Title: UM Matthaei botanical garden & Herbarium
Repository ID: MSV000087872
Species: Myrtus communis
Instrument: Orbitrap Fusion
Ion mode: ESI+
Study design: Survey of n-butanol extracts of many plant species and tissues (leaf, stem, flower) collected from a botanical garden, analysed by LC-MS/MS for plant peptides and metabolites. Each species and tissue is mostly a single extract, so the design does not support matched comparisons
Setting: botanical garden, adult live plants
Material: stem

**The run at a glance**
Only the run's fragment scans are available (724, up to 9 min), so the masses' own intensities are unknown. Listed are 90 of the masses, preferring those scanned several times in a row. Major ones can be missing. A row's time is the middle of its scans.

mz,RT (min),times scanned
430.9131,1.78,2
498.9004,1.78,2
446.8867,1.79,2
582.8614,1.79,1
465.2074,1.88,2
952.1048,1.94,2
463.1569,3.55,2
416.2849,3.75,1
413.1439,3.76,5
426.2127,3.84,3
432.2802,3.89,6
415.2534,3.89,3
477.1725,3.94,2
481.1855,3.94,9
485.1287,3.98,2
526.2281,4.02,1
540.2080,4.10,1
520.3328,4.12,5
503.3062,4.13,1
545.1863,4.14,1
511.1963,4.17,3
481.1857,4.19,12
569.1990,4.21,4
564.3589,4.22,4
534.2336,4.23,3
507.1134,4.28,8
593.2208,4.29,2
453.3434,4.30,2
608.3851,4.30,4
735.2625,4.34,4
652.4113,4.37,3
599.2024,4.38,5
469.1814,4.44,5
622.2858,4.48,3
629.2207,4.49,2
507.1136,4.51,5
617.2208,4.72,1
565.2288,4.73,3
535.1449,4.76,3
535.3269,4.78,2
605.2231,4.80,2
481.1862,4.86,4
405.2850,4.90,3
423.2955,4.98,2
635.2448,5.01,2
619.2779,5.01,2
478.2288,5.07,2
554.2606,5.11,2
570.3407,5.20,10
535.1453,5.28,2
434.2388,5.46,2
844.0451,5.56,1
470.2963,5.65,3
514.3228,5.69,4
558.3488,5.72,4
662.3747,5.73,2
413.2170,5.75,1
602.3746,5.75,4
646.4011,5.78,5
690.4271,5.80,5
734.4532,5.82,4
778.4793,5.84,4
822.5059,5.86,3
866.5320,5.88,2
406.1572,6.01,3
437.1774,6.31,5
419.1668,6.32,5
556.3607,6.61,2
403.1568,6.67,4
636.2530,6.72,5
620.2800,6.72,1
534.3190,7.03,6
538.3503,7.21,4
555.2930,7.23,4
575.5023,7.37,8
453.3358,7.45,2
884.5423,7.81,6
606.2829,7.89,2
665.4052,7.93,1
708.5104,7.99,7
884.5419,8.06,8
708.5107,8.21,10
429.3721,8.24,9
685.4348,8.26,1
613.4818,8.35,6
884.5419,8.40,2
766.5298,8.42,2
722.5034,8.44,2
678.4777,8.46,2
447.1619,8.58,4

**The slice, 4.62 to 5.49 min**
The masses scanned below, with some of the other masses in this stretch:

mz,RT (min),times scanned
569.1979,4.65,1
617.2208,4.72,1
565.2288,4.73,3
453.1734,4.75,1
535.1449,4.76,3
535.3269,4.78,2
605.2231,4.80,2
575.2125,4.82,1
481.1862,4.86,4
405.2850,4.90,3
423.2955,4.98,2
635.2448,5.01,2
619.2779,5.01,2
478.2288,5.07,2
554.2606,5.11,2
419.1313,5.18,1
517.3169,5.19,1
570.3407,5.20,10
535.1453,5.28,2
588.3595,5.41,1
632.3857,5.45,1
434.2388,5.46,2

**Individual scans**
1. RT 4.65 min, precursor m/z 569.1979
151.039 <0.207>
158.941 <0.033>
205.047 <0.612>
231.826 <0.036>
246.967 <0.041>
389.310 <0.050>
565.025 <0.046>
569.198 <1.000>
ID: Ranked ion formulas (unconfirmed): C26H37N2O8S2+ 0.09.

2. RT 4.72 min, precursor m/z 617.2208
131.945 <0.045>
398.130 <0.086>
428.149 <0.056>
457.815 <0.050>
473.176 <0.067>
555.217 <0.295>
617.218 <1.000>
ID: Tentative composition C29H38NaO13+. Another ion of the same compound would help confirm this.

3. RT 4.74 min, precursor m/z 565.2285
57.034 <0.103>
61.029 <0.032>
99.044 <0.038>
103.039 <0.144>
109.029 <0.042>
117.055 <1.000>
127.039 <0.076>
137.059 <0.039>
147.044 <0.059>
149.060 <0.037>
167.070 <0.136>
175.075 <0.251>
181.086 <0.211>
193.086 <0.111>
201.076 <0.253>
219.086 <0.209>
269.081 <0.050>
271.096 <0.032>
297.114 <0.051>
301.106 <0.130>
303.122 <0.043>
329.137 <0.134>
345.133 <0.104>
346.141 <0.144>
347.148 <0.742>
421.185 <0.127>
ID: Tentative composition C28H37O12+. Estimated probability 0.83.
Peak formulas, by exact mass:
- 421.185 = C22H29O8+
- 347.148 = C19H23O6+
- 346.141 = C19H22O6+•
- 345.133 = C19H21O6+
- 329.137 = C19H21O5+
- 303.122 = C17H19O5+
- 301.106 = C17H17O5+
- 297.114 = C18H17O4+
- 269.081 = C16H13O4+
- 219.086 = C9H15O6+
- 201.076 = C9H13O5+
- 193.086 = C11H13O3+
- 181.086 = C10H13O3+
- 175.075 = C11H11O2+
- 167.070 = C9H11O3+
- 147.044 = C9H7O2+
- 127.039 = C6H7O3+
- 117.055 = C5H9O3+
- 109.029 = C6H5O2+
- 103.039 = C4H7O3+
- 57.034 = C3H5O+

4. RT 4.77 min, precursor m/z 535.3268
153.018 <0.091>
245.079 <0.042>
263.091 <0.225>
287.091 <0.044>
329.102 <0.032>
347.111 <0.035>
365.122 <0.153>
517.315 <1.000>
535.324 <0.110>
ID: Tentative composition C30H47O8+. Estimated probability 0.71.
Peak formulas, by exact mass:
- 535.324 = C30H47O8+ (precursor)
- 517.315 = C30H45O7+ (loss of H2O)
- 365.122 = C18H21O8+
- 287.091 = C16H15O5+
- 263.091 = C14H15O5+
- 153.018 = C7H5O4+

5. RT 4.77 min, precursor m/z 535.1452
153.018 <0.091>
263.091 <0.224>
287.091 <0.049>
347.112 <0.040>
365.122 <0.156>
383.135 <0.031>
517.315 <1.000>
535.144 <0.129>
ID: C25H27O13+; most likely C25H26O13 as [M+H]+. No structure assigned. Much of the strong signal is not assigned to this ion.

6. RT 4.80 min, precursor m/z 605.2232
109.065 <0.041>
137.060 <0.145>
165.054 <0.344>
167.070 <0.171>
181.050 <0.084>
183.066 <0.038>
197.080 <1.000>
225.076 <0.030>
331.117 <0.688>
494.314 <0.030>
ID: C30H37O13+; most likely C30H36O13 as [M+H]+. No structure assigned. Estimated probability 0.87.
Peak formulas, by exact mass:
- 331.117 = C18H19O6+
- 197.080 = C10H13O4+
- 181.050 = C9H9O4+
- 167.070 = C9H11O3+
- 165.054 = C9H9O3+
- 137.060 = C8H9O2+
- 109.065 = C7H9O+

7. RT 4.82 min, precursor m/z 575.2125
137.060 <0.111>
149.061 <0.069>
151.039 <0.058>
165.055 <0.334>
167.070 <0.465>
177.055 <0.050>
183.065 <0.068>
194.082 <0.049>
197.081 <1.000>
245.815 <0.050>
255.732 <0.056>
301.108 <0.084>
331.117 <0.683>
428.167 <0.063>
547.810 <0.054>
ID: C29H35O12+; most likely C29H34O12 as [M+H]+. No structure assigned. Estimated probability 0.89.
Peak formulas, by exact mass:
- 331.117 = C18H19O6+
- 301.108 = C17H17O5+
- 197.081 = C10H13O4+
- 183.065 = C9H11O4+
- 177.055 = C10H9O3+
- 167.070 = C9H11O3+
- 165.055 = C9H9O3+
- 151.039 = C8H7O3+
- 149.061 = C9H9O2+
- 137.060 = C8H9O2+

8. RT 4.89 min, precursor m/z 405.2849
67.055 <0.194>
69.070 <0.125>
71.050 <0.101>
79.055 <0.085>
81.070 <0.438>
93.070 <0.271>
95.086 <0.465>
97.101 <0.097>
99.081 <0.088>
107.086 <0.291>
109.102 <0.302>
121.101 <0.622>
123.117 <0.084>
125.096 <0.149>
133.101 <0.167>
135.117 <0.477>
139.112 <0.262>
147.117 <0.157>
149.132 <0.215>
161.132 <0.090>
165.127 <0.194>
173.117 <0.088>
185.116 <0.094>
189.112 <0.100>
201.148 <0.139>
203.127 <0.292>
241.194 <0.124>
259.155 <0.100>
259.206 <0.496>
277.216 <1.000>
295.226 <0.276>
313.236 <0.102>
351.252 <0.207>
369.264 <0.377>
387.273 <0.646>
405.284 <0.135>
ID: Tentatively the lipid MG 18:1;O3 (C21H40O7, [M+H]+). Estimated probability 0.50.
Peak formulas, by exact mass:
- 405.284 = C21H41O7+ (precursor)
- 387.273 = C21H39O6+ (loss of H2O)
- 369.264 = C21H37O5+ (loss of 2 H2O)
- 351.252 = C21H35O4+ (loss of 3 H2O)
- 313.236 = C18H33O4+ (loss of C3H8O3)
- 295.226 = C18H31O3+
- 277.216 = C18H29O2+
- 259.206 = C18H27O+
- 259.155 = C13H23O5+
- 241.194 = C18H25+
- 201.148 = C11H21O3+
- 189.112 = C9H17O4+
- 173.117 = C9H17O3+
- 165.127 = C11H17O+
- 161.132 = C12H17+
- 149.132 = C11H17+
- 147.117 = C11H15+
- 139.112 = C9H15O+
- 135.117 = C10H15+
- 133.101 = C10H13+
- 125.096 = C8H13O+
- 123.117 = C9H15+
- 121.101 = C9H13+
- 109.102 = C8H13+
- 107.086 = C8H11+
- 99.081 = C6H11O+
- 97.101 = C7H13+
- 95.086 = C7H11+
- 93.070 = C7H9+
- 81.070 = C6H9+
- 79.055 = C6H7+
- 71.050 = C4H7O+
- 69.070 = C5H9+
- 67.055 = C5H7+

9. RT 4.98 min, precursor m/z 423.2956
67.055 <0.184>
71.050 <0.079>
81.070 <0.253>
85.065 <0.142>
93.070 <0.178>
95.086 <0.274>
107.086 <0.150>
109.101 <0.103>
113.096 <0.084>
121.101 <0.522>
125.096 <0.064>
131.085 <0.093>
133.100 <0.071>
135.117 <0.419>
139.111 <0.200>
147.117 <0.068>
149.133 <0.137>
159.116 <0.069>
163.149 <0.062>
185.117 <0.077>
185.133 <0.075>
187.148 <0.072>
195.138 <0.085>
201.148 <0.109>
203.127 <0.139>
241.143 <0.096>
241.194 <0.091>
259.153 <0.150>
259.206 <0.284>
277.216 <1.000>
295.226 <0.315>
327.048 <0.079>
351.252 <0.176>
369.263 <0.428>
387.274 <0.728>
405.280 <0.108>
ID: Composition C21H43O8+; not identified further. Another ion of the same compound would help confirm this. Estimated probability 0.91.
Peak formulas, by exact mass:
- 387.274 = C21H39O6+ (loss of 2 H2O)
- 369.263 = C21H37O5+ (loss of 3 H2O)
- 351.252 = C21H35O4+
- 295.226 = C18H31O3+
- 277.216 = C18H29O2+
- 259.206 = C18H27O+
- 203.127 = C10H19O4+
- 201.148 = C11H21O3+
- 195.138 = C12H19O2+
- 187.148 = C14H19+
- 185.133 = C14H17+
- 185.117 = C10H17O3+
- 163.149 = C12H19+
- 159.116 = C12H15+
- 149.133 = C11H17+
- 147.117 = C11H15+
- 139.111 = C9H15O+
- 135.117 = C10H15+
- 133.100 = C10H13+
- 131.085 = C10H11+
- 125.096 = C8H13O+
- 121.101 = C9H13+
- 113.096 = C7H13O+
- 109.101 = C8H13+
- 107.086 = C8H11+
- 95.086 = C7H11+
- 93.070 = C7H9+
- 85.065 = C5H9O+
- 81.070 = C6H9+
- 71.050 = C4H7O+
- 67.055 = C5H7+

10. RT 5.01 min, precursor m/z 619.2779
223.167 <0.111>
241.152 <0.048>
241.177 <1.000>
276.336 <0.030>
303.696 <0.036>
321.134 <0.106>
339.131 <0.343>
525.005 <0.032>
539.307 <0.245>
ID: Tentative composition C33H39N4O8+. A better scan would help confirm this.

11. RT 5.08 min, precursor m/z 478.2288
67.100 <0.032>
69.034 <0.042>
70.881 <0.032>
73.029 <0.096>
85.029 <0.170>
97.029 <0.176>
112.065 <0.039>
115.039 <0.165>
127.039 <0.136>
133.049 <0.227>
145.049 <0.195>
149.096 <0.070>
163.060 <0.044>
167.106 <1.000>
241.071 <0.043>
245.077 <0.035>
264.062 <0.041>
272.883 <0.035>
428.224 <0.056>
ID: C21H36NO11+; most likely C21H32O11 as [M+NH4]+. No structure assigned. Estimated probability 0.98.
Peak formulas, by exact mass:
- 241.071 = C11H13O6+
- 167.106 = C10H15O2+
- 163.060 = C6H11O5+
- 149.096 = C10H13O+
- 145.049 = C6H9O4+
- 133.049 = C5H9O4+
- 127.039 = C6H7O3+
- 115.039 = C5H7O3+
- 97.029 = C5H5O2+
- 85.029 = C4H5O2+
- 73.029 = C3H5O2+
- 69.034 = C4H5O+
Possible structures for C21H32O11 [M+NH4]+ (probability):
- C=C(C)C1CC=C(C(=O)OC2OC(COC3OCC(O)C(O)C3O)C(O)C(O)C2O)CC1 0.05
- CC1(C)C2CC=C(C(=O)OC3OC(COC4OCC(O)C(O)C4O)C(O)C(O)C3O)C1C2 0.05
- not listed 0.90

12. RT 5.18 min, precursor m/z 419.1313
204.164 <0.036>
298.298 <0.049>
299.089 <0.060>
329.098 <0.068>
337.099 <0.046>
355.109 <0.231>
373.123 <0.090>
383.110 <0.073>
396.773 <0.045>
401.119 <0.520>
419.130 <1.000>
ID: Tentative composition C19H24NaO9+. Estimated probability 0.74.
Peak formulas, by exact mass:
- 419.130 = C19H24NaO9+ (precursor)
- 401.119 = C19H22NaO8+ (loss of H2O)
- 329.098 = C16H18NaO6+ (loss of C3H6O3)
- 299.089 = C15H16NaO5+

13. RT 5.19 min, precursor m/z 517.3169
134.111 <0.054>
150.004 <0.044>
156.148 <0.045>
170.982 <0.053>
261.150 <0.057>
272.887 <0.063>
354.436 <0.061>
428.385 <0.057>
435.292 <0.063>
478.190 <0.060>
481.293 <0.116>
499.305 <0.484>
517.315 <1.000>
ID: Tentative composition C30H45O7+. Estimated probability 0.89.
Peak formulas, by exact mass:
- 517.315 = C30H45O7+ (precursor)
- 499.305 = C30H43O6+ (loss of H2O)
- 481.293 = C30H41O5+ (loss of 2 H2O)
- 435.292 = C29H39O3+
- 261.150 = C16H21O3+

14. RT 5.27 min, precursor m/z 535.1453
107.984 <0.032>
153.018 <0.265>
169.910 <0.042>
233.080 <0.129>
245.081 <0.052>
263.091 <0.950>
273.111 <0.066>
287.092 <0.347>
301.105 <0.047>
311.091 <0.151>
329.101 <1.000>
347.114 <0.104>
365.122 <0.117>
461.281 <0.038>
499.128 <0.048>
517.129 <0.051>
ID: C25H27O13+; most likely C25H26O13 as [M+H]+. No structure assigned. Estimated probability 0.98. Likely class: Organooxygen compounds.
Peak formulas, by exact mass:
- 365.122 = C18H21O8+
- 347.114 = C18H19O7+
- 329.101 = C18H17O6+
- 311.091 = C18H15O5+
- 287.092 = C16H15O5+
- 263.091 = C14H15O5+
- 245.081 = C14H13O4+
- 233.080 = C13H13O4+
- 153.018 = C7H5O4+

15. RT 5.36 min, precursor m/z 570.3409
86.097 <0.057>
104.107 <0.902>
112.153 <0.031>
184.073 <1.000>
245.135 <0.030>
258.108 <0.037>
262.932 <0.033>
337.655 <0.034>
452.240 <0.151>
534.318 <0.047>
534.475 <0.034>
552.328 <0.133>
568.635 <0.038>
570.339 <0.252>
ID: Tentatively the lipid LPC 18:1;O3 (C26H52NO10P, [M+H]+). Estimated probability 0.94.
Peak formulas, by exact mass:
- 570.339 = C26H53NO10P+ (precursor)
- 552.328 = C26H51NO9P+ (loss of H2O)
- 534.318 = C26H49NO8P+ (loss of 2 H2O)
- 452.240 = C20H39NO8P+
- 184.073 = C5H15NO4P+
- 104.107 = C5H14NO+
- 86.097 = C5H12N+

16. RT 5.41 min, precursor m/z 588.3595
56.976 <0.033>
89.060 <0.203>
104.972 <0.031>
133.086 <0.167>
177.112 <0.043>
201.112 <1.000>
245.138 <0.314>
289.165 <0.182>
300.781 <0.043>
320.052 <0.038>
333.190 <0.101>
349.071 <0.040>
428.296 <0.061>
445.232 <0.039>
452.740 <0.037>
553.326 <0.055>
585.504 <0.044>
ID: C26H54NO13+; most likely C26H50O13 as [M+NH4]+. No structure assigned. Estimated probability 0.96. Likely class: Fatty Acyls.
Peak formulas, by exact mass:
- 289.165 = C14H25O6+
- 245.138 = C12H21O5+
- 201.112 = C10H17O4+
- 177.112 = C8H17O4+
- 133.086 = C6H13O3+
- 89.060 = C4H9O2+
Possible structures for C26H50O13 [M+NH4]+ (probability):
- O=C(CCCCCCC(=O)OCCOCCOCCOCCOCCO)OCCOCCOCCOCCO (in silico) 0.19
- not listed 0.81

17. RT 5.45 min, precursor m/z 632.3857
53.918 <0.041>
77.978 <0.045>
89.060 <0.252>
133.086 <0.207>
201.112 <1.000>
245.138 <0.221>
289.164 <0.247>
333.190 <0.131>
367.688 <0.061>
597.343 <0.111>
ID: C28H58NO14+; most likely C28H54O14 as [M+NH4]+. No structure assigned. Estimated probability 0.92.
Peak formulas, by exact mass:
- 333.190 = C16H29O7+
- 289.164 = C14H25O6+
- 245.138 = C12H21O5+
- 201.112 = C10H17O4+
- 133.086 = C6H13O3+
- 89.060 = C4H9O2+
Possible structures for C28H54O14 [M+NH4]+ (probability):
- O=C(O)CCCCCCC(=O)OCCOCCOCCOCCOCCOCCOCCOCCOCCOCCO (in silico) 0.17
- C=C(C)C(=O)OCCOCCOCCOCCOCCOCCOCCOCCOCCOCCOCCOCCO 0.08
- not listed 0.75

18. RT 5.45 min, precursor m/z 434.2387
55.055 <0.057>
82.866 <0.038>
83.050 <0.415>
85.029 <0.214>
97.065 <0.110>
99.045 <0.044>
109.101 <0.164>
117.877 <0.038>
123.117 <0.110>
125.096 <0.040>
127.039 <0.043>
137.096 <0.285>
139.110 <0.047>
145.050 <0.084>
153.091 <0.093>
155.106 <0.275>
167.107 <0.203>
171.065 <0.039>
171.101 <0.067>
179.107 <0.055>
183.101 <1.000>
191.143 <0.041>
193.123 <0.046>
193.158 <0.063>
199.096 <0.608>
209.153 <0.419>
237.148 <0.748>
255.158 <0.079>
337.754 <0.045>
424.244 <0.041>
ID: C20H36NO9+; most likely C20H32O9 as [M+NH4]+. No structure assigned. Estimated probability 0.93.
Peak formulas, by exact mass:
- 255.158 = C14H23O4+
- 237.148 = C14H21O3+
- 209.153 = C13H21O2+
- 199.096 = C10H15O4+
- 193.158 = C13H21O+
- 193.123 = C12H17O2+
- 191.143 = C13H19O+
- 183.101 = C10H15O3+
- 179.107 = C11H15O2+
- 171.101 = C9H15O3+
- 167.107 = C10H15O2+
- 155.106 = C9H15O2+
- 153.091 = C9H13O2+
- 145.050 = C6H9O4+
- 137.096 = C9H13O+
- 127.039 = C6H7O3+
- 123.117 = C9H15+
- 109.101 = C8H13+
- 99.045 = C5H7O2+
- 97.065 = C6H9O+
- 85.029 = C4H5O2+
- 83.050 = C5H7O+
- 55.055 = C4H7+

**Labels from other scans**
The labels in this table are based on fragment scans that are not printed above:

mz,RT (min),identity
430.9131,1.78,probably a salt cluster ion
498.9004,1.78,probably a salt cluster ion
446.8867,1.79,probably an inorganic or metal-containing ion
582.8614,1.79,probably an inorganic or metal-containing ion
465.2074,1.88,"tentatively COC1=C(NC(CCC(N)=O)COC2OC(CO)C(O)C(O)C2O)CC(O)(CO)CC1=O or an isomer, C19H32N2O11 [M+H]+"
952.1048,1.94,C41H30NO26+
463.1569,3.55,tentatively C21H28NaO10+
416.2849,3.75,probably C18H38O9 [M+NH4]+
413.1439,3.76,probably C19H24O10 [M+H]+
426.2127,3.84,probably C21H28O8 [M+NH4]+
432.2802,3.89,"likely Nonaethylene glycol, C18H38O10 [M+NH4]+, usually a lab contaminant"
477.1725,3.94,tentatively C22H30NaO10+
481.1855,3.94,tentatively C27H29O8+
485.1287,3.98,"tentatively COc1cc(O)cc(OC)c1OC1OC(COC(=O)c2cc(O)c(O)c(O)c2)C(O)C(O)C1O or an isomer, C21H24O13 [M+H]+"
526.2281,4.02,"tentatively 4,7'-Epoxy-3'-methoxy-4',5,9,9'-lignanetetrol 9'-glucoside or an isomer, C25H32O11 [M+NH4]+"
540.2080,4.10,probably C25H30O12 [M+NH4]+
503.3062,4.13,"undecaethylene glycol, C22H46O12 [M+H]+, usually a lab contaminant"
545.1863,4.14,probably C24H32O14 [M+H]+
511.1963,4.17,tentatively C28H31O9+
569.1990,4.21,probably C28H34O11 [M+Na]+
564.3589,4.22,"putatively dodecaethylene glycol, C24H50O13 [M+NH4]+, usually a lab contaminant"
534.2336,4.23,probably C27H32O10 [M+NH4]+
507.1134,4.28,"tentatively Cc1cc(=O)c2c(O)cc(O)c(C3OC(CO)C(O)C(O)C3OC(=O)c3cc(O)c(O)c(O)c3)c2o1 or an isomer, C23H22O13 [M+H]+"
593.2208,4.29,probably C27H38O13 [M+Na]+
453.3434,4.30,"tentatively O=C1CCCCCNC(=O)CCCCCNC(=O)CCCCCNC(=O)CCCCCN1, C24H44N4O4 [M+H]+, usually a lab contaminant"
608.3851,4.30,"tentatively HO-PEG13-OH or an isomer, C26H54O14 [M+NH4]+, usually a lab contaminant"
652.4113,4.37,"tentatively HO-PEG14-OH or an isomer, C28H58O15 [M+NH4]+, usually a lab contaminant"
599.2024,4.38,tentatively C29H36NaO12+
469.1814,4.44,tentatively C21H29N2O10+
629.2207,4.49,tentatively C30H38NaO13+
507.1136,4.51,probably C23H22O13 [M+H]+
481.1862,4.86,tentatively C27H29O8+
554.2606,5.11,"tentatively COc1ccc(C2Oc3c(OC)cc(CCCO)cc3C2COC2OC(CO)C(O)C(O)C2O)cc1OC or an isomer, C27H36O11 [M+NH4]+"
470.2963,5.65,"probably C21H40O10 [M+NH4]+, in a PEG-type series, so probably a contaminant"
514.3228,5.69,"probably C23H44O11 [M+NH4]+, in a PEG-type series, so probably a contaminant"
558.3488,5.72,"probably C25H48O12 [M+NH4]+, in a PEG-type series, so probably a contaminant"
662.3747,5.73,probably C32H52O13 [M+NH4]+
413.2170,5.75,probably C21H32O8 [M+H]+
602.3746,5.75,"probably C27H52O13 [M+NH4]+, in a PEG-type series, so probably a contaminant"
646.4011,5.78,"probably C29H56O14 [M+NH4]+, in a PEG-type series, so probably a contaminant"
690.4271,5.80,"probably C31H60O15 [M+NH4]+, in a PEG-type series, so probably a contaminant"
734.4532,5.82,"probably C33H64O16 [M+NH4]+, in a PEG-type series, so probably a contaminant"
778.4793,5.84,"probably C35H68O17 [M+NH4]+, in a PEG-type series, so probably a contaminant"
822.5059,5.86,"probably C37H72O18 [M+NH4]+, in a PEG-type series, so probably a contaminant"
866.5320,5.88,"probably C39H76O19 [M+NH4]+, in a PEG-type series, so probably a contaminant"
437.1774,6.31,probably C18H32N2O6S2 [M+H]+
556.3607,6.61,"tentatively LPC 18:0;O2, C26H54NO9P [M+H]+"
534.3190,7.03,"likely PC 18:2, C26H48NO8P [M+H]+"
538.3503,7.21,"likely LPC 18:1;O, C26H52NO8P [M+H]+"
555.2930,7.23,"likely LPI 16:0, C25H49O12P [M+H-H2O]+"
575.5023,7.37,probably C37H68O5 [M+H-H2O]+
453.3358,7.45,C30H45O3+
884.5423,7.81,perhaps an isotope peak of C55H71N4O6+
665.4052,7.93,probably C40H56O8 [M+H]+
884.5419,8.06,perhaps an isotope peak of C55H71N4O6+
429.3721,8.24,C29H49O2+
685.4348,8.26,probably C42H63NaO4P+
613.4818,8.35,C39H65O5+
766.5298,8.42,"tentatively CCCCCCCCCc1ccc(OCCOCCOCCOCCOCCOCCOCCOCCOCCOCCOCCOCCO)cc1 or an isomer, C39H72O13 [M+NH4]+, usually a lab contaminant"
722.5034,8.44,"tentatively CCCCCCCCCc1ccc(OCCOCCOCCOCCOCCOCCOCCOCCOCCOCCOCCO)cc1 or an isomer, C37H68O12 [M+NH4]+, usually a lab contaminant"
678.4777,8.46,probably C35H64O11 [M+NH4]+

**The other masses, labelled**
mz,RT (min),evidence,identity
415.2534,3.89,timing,"probably [M+H]+ of the molecule that gives 432.2802 (likely Nonaethylene glycol), usually a lab contaminant"
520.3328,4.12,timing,"probably [M+NH4]+ of the molecule that gives 503.3062 (undecaethylene glycol), usually a lab contaminant"
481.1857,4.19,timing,probably [M+H-2H2O]+ of the molecule that gives 534.2336 (C27H32O10)
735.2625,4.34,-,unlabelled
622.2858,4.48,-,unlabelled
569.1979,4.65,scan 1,unlabelled
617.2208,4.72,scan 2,tentatively C29H38NaO13+
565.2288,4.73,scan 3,tentatively C28H37O12+
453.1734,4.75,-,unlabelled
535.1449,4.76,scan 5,probably C25H26O13 [M+H]+ (the spectrum may be mixed)
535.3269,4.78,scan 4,tentatively C30H47O8+
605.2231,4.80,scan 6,probably C30H36O13 [M+H]+
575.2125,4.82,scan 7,probably C29H34O12 [M+H]+
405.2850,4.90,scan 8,"tentatively MG 18:1;O3, C21H40O7 [M+H]+"
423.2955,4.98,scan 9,probably C21H43O8+
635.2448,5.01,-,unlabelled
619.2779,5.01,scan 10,tentatively C33H39N4O8+
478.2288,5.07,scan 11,probably C21H32O11 [M+NH4]+
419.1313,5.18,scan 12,tentatively C19H24NaO9+
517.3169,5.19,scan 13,tentatively C30H45O7+
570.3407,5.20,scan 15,"tentatively LPC 18:1;O3, C26H52NO10P [M+H]+"
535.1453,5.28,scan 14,probably C25H26O13 [M+H]+
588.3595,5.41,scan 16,probably C26H50O13 [M+NH4]+
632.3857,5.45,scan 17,probably C28H54O14 [M+NH4]+
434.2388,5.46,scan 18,probably C20H32O9 [M+NH4]+
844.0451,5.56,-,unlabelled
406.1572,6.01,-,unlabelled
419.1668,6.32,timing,probably [M+H-H2O]+ of the molecule that gives 437.1774 (C18H32N2O6S2)
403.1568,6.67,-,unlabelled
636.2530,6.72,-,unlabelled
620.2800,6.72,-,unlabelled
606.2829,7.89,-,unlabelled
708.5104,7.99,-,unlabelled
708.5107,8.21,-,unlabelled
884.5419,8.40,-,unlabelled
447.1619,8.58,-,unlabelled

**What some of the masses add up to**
- At 3.89 min, 2 masses probably come from one molecule, likely Nonaethylene glycol (C18H38O10), usually a lab contaminant: 432.2802 [M+NH4]+ and 415.2534 [M+H]+.
- At 4.13 min, 2 masses probably come from one molecule, undecaethylene glycol (C22H46O12), usually a lab contaminant: 503.3062 [M+H]+ and 520.3328 [M+NH4]+.
- At 4.23 min, 2 masses probably come from one molecule, C27H32O10: 534.2336 [M+NH4]+ and 481.1857 [M+H-2H2O]+.
- At 6.31 min, 2 masses probably come from one molecule, C18H32N2O6S2: 437.1774 [M+H]+ and 419.1668 [M+H-H2O]+.